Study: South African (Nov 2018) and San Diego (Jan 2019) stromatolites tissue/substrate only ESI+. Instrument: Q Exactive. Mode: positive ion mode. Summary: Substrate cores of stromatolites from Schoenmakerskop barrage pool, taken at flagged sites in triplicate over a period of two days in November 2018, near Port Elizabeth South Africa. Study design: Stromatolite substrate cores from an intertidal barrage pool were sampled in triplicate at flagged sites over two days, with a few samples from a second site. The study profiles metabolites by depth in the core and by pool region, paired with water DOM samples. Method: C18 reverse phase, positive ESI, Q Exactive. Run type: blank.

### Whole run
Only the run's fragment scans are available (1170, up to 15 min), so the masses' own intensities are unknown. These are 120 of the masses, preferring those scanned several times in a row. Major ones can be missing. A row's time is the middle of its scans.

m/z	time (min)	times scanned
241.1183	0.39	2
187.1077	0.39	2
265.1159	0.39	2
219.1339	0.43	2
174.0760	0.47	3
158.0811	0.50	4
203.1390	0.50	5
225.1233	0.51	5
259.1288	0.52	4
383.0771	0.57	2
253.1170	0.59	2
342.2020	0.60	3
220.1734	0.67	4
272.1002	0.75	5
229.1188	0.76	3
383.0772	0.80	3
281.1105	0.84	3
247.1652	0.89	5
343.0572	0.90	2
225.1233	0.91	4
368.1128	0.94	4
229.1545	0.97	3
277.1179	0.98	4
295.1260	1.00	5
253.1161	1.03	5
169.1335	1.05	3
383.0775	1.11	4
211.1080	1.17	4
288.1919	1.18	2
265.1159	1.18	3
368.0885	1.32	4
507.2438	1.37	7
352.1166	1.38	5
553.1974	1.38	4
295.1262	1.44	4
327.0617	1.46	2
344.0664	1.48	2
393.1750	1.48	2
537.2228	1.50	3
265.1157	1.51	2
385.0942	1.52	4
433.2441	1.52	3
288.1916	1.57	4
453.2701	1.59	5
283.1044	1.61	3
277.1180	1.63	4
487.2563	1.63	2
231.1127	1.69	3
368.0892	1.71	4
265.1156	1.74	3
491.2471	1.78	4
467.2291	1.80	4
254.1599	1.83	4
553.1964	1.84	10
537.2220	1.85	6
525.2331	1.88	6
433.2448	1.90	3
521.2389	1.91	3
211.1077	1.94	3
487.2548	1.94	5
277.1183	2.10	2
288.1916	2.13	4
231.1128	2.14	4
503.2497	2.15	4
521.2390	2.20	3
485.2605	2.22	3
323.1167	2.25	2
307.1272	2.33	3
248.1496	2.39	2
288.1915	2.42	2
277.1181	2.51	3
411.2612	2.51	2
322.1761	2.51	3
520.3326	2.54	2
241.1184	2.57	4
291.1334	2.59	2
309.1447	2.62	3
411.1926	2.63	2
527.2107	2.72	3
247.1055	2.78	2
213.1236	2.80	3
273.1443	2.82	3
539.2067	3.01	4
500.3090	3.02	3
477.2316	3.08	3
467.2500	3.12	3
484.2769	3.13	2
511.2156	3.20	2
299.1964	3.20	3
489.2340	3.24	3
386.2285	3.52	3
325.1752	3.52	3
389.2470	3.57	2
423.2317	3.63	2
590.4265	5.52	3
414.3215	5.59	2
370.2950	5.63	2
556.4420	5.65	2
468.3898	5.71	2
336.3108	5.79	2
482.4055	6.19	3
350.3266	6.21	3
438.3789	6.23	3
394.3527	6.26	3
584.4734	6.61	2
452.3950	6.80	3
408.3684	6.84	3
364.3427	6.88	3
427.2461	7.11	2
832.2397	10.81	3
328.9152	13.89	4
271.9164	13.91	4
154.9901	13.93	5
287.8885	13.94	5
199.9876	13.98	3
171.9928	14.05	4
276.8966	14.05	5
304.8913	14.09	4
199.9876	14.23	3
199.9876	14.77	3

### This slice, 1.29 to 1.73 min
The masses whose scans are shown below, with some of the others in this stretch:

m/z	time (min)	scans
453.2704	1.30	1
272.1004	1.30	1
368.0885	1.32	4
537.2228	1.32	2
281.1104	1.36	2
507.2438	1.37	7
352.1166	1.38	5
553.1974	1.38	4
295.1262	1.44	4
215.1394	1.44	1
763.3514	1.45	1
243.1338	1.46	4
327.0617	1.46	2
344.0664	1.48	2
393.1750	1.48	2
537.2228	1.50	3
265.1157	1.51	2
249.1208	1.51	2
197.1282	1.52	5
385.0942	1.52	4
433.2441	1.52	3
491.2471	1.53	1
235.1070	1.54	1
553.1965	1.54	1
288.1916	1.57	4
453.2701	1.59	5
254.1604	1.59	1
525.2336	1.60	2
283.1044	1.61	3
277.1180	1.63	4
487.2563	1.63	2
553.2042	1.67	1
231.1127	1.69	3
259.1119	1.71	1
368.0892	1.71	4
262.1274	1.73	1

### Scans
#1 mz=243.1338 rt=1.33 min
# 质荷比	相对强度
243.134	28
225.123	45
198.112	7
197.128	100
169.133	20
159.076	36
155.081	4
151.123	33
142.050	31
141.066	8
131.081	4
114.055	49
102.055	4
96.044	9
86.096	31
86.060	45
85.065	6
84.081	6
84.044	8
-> C11H19N2O4+; most likely C11H18N2O4 as [M+H]+. No structure assigned. Confidence 0.96. Class: Carboxylic acids and derivatives.
Assigned peaks:
243.134: precursor
225.123: C11H17N2O3+ loss of H2O
198.112: C10H16NO3+ loss of CH3NO
197.128: C10H17N2O2+ loss of CH2O2
169.133: C9H17N2O+ loss of C2H2O3
159.076: C6H11N2O3+ loss of C5H8O
155.081: C7H11N2O2+ loss of C4H8O2
151.123: C9H15N2+ loss of C2H4O4
142.050: C6H8NO3+
141.066: C6H9N2O2+
131.081: C5H11N2O2+
114.055: C5H8NO2+
96.044: C5H6NO+
86.096: C5H12N+
86.060: C4H8NO+
85.065: C5H9O+
84.081: C5H10N+
84.044: C4H6NO+

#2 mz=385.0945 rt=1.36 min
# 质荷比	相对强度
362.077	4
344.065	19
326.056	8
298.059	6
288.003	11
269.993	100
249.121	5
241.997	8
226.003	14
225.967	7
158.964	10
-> Likely iron adduct ion: FeC16H25O7+. Confidence 0.58.

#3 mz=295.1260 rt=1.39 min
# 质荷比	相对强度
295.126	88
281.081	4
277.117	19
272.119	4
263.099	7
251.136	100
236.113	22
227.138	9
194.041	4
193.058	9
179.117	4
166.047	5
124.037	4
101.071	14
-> C12H20N2NaO5+; most likely C12H20N2O5 as [M+Na]+. No structure assigned. Confidence 0.88. Class: Carboxylic acids and derivatives.
Assigned peaks:
295.126: precursor
277.117: C12H18N2NaO4+ loss of H2O
251.136: C11H20N2NaO3+ loss of CO2
227.138: C11H19N2O3+ loss of CHNaO2
194.041: C7H9NNaO4+
193.058: C7H10N2NaO3+
166.047: C6H9NNaO3+
124.037: C4H7NNaO2+
101.071: C4H9N2O+
Possible structures for C12H20N2O5 [M+Na]+ (probability):
aplysiapalythine B, CCN=C1CC(O)(CO)CC(NCC(=O)O)=C1OC 46%
COC1=C(N)CC(O)(CO)CC1=NCCCC(=O)O 5%
CCC(N=C1CC(O)(CO)CC(N)=C1OC)C(=O)O (in silico) 3%
something else 46%

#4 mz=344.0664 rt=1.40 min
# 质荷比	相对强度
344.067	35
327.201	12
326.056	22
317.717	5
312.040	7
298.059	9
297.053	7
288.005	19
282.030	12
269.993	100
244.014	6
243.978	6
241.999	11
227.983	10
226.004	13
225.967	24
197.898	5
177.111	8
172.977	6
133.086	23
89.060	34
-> Neutral losses: H2O to 326.056, C4H8 to 288.005. Small ions: 133.086 C6H13O3+, 89.060 C4H9O2+.

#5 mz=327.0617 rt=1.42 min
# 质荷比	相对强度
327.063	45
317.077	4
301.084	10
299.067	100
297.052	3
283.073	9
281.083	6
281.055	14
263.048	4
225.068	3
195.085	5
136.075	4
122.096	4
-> Neutral losses: CO to 299.067, CH2O2 to 281.055.

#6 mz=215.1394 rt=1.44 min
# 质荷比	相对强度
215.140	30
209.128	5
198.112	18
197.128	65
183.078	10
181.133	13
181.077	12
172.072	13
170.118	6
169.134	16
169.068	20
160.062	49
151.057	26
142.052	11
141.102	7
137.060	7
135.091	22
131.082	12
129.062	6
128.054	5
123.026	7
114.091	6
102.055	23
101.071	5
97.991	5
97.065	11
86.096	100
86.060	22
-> Ion formula C10H19N2O3+; adduct and structure open. Confidence 0.99.
Assigned peaks:
215.140: precursor
198.112: C10H16NO3+ loss of NH3
197.128: C10H17N2O2+ loss of H2O
170.118: C9H16NO2+ loss of CH3NO
169.134: C9H17N2O+ loss of CH2O2
141.102: C7H13N2O+ loss of C3H6O2
137.060: C8H9O2+
135.091: C8H11N2+
131.082: C5H11N2O2+ loss of C5H8O
114.091: C6H12NO+
102.055: C4H8NO2+
101.071: C4H9N2O+
97.065: C6H9O+
86.096: C5H12N+
86.060: C4H8NO+

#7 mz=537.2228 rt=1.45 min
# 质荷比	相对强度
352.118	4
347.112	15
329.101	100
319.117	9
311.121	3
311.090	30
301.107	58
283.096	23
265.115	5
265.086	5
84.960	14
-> Formula candidates: C21H37N4O10S+ 0.12.

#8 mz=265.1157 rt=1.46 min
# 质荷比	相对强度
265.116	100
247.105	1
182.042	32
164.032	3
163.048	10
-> C11H18N2NaO4+; most likely C11H18N2O4 as [M+Na]+. No structure assigned. Confidence 0.75. Class: Carboxylic acids and derivatives. This ion alone may not settle the call.
Assigned peaks:
265.116: precursor
182.042: C6H9NNaO4+ loss of C5H9N
164.032: C6H7NNaO3+
163.048: C6H8N2NaO2+

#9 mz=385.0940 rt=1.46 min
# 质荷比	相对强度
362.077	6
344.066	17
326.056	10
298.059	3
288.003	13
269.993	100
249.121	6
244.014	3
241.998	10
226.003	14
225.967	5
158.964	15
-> Likely iron adduct ion: FeC16H25O7+. Confidence 0.58.

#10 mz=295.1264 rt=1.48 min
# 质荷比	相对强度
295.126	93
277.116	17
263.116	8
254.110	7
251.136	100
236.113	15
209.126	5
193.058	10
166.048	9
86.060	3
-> C12H20N2NaO5+; most likely C12H20N2O5 as [M+Na]+. No structure assigned. Confidence 0.88. Class: Carboxylic acids and derivatives.
Assigned peaks:
295.126: precursor
277.116: C12H18N2NaO4+ loss of H2O
251.136: C11H20N2NaO3+ loss of CO2
209.126: C9H18N2NaO2+ loss of C3H2O3
193.058: C7H10N2NaO3+
166.048: C6H9NNaO3+
Possible structures for C12H20N2O5 [M+Na]+ (probability):
aplysiapalythine B, CCN=C1CC(O)(CO)CC(NCC(=O)O)=C1OC 46%
COC1=C(N)CC(O)(CO)CC1=NCCCC(=O)O 5%
CCC(N=C1CC(O)(CO)CC(N)=C1OC)C(=O)O (in silico) 3%
something else 46%

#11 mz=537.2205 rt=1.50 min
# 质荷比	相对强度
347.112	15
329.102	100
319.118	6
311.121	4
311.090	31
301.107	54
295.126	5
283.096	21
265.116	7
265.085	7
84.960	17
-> Formula candidates: C27H34N2NaO8+ 0.49.

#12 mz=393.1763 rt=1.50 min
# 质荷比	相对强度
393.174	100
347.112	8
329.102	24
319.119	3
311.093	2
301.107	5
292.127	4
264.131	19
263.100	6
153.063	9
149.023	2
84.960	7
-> Formula candidates: C18H25N4O6+ 0.09.

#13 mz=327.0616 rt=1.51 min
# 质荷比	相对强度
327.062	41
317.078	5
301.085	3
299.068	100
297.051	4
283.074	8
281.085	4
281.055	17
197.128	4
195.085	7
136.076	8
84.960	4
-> Neutral losses: CO to 299.068, CH2O2 to 281.055.

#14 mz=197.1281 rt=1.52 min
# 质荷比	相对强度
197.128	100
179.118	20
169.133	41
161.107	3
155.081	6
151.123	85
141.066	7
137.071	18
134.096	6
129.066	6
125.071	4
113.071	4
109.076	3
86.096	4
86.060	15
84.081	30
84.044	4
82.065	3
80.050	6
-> Ion formula C10H17N2O2+; adduct and structure open. Confidence 1.00.
Assigned peaks:
197.128: precursor
179.118: C10H15N2O+ loss of H2O
169.133: C9H17N2O+ loss of CO
161.107: C10H13N2+ loss of 2 H2O
155.081: C7H11N2O2+ loss of C3H6
151.123: C9H15N2+ loss of CH2O2
141.066: C6H9N2O2+ loss of C4H8
137.071: C7H9N2O+ loss of C3H8O
134.096: C9H12N+ loss of CH5NO2
129.066: C5H9N2O2+ loss of C5H8
125.071: C6H9N2O+ loss of C4H8O
113.071: C5H9N2O+ loss of C5H8O
86.096: C5H12N+
86.060: C4H8NO+
84.081: C5H10N+
84.044: C4H6NO+
82.065: C5H8N+
80.050: C5H6N+

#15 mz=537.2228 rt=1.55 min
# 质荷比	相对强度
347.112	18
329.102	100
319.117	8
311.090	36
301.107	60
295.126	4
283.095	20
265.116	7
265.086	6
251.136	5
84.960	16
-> Formula candidates: C29H33N2O8+ 0.46; C21H37N4O10S+ 0.09.

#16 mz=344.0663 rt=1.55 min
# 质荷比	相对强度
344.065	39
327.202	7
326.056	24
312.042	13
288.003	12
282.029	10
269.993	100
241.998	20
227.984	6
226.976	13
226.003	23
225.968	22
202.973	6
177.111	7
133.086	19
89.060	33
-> Neutral losses: H2O to 326.056, C4H8 to 288.003. Small ions: 133.086 C6H13O3+, 89.060 C4H9O2+.

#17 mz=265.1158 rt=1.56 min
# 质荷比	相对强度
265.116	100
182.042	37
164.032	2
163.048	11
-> C11H18N2NaO4+; most likely C11H18N2O4 as [M+Na]+. No structure assigned. Confidence 0.75. Class: Carboxylic acids and derivatives. This ion alone may not settle the call.
Assigned peaks:
265.116: precursor
182.042: C6H9NNaO4+ loss of C5H9N
164.032: C6H7NNaO3+
163.048: C6H8N2NaO2+

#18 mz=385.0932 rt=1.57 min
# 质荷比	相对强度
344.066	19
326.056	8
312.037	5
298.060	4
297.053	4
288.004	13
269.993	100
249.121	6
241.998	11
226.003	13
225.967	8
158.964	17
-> Likely iron adduct ion: FeC16H25O7+. Confidence 0.58.

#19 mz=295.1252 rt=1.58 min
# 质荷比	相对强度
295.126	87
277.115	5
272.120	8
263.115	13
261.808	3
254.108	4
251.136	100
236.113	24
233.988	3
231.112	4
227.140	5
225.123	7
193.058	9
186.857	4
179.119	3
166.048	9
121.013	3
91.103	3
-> C12H20N2NaO5+; most likely C12H20N2O5 as [M+Na]+. No structure assigned. Confidence 0.86. Class: Carboxylic acids and derivatives.
Assigned peaks:
295.126: precursor
277.115: C12H18N2NaO4+ loss of H2O
251.136: C11H20N2NaO3+ loss of CO2
227.140: C11H19N2O3+ loss of CHNaO2
225.123: C11H17N2O3+ loss of CH3NaO2
193.058: C7H10N2NaO3+
166.048: C6H9NNaO3+
Possible structures for C12H20N2O5 [M+Na]+ (probability):
aplysiapalythine B, CCN=C1CC(O)(CO)CC(NCC(=O)O)=C1OC 46%
COC1=C(N)CC(O)(CO)CC1=NCCCC(=O)O 5%
CCC(N=C1CC(O)(CO)CC(N)=C1OC)C(=O)O (in silico) 3%
something else 46%

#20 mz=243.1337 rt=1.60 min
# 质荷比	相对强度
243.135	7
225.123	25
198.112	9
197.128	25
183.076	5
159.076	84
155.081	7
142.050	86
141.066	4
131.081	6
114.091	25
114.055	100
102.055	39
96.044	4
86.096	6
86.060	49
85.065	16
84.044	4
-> C11H19N2O4+; most likely C11H18N2O4 as [M+H]+. No structure assigned. Confidence 0.80. Class: Carboxylic acids and derivatives.
Assigned peaks:
243.135: precursor
225.123: C11H17N2O3+ loss of H2O
198.112: C10H16NO3+ loss of CH3NO
197.128: C10H17N2O2+ loss of CH2O2
183.076: C8H11N2O3+ loss of C3H8O
159.076: C6H11N2O3+ loss of C5H8O
155.081: C7H11N2O2+ loss of C4H8O2
142.050: C6H8NO3+
131.081: C5H11N2O2+
114.091: C6H12NO+
114.055: C5H8NO2+
102.055: C4H8NO2+
96.044: C5H6NO+
86.096: C5H12N+
86.060: C4H8NO+
85.065: C5H9O+
84.044: C4H6NO+

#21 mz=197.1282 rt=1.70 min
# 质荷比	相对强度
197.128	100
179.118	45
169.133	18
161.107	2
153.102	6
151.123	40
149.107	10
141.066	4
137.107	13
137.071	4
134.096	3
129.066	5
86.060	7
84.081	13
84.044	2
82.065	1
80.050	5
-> Ion formula C10H17N2O2+; adduct and structure open. Confidence 0.97.
Assigned peaks:
197.128: precursor
179.118: C10H15N2O+ loss of H2O
169.133: C9H17N2O+ loss of CO
161.107: C10H13N2+ loss of 2 H2O
153.102: C8H13N2O+ loss of C2H4O
151.123: C9H15N2+ loss of CH2O2
149.107: C9H13N2+ loss of CH4O2
141.066: C6H9N2O2+ loss of C4H8
137.107: C8H13N2+ loss of C2H4O2
137.071: C7H9N2O+ loss of C3H8O
134.096: C9H12N+ loss of CH5NO2
129.066: C5H9N2O2+ loss of C5H8
86.060: C4H8NO+
84.081: C5H10N+
84.044: C4H6NO+
80.050: C5H6N+

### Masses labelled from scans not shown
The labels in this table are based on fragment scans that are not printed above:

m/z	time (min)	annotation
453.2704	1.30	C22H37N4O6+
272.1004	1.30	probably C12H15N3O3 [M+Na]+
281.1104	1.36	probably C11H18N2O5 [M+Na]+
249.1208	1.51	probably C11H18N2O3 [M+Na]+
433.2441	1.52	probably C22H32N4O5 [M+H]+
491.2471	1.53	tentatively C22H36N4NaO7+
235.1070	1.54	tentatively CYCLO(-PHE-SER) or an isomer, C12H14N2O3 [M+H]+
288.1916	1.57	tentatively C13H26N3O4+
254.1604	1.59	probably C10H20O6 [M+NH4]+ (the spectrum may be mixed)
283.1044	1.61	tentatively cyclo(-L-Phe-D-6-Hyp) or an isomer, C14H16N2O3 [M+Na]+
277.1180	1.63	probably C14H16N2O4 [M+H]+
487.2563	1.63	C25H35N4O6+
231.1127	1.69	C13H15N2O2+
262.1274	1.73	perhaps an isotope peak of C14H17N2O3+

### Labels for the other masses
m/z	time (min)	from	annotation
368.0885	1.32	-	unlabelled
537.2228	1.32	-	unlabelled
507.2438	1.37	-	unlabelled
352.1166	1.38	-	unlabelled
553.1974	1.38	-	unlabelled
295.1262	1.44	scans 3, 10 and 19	probably C12H20N2O5 [M+Na]+
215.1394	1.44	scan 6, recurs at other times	C10H19N2O3+ (perhaps background, or a peak's tail)
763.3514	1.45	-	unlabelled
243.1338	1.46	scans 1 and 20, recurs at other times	probably C11H18N2O4 [M+H]+ (perhaps background, or a peak's tail)
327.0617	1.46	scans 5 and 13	unlabelled
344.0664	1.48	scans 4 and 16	unlabelled
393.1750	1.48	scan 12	unlabelled
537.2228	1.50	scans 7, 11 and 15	unlabelled
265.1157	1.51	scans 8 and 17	probably C11H18N2O4 [M+Na]+
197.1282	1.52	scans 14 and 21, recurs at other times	C10H17N2O2+ (perhaps background, or a peak's tail)
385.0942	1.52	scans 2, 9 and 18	probably an iron adduct ion
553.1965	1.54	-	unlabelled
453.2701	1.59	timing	probably [2M+H]+ of the molecule that gives 249.1208 (C11H18N2O3)
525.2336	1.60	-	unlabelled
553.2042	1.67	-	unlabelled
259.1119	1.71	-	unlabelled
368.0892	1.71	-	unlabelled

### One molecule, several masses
- At 1.51 min, 2 masses probably come from one molecule, C11H18N2O3: 249.1208 [M+Na]+ and 453.2701 [2M+H]+.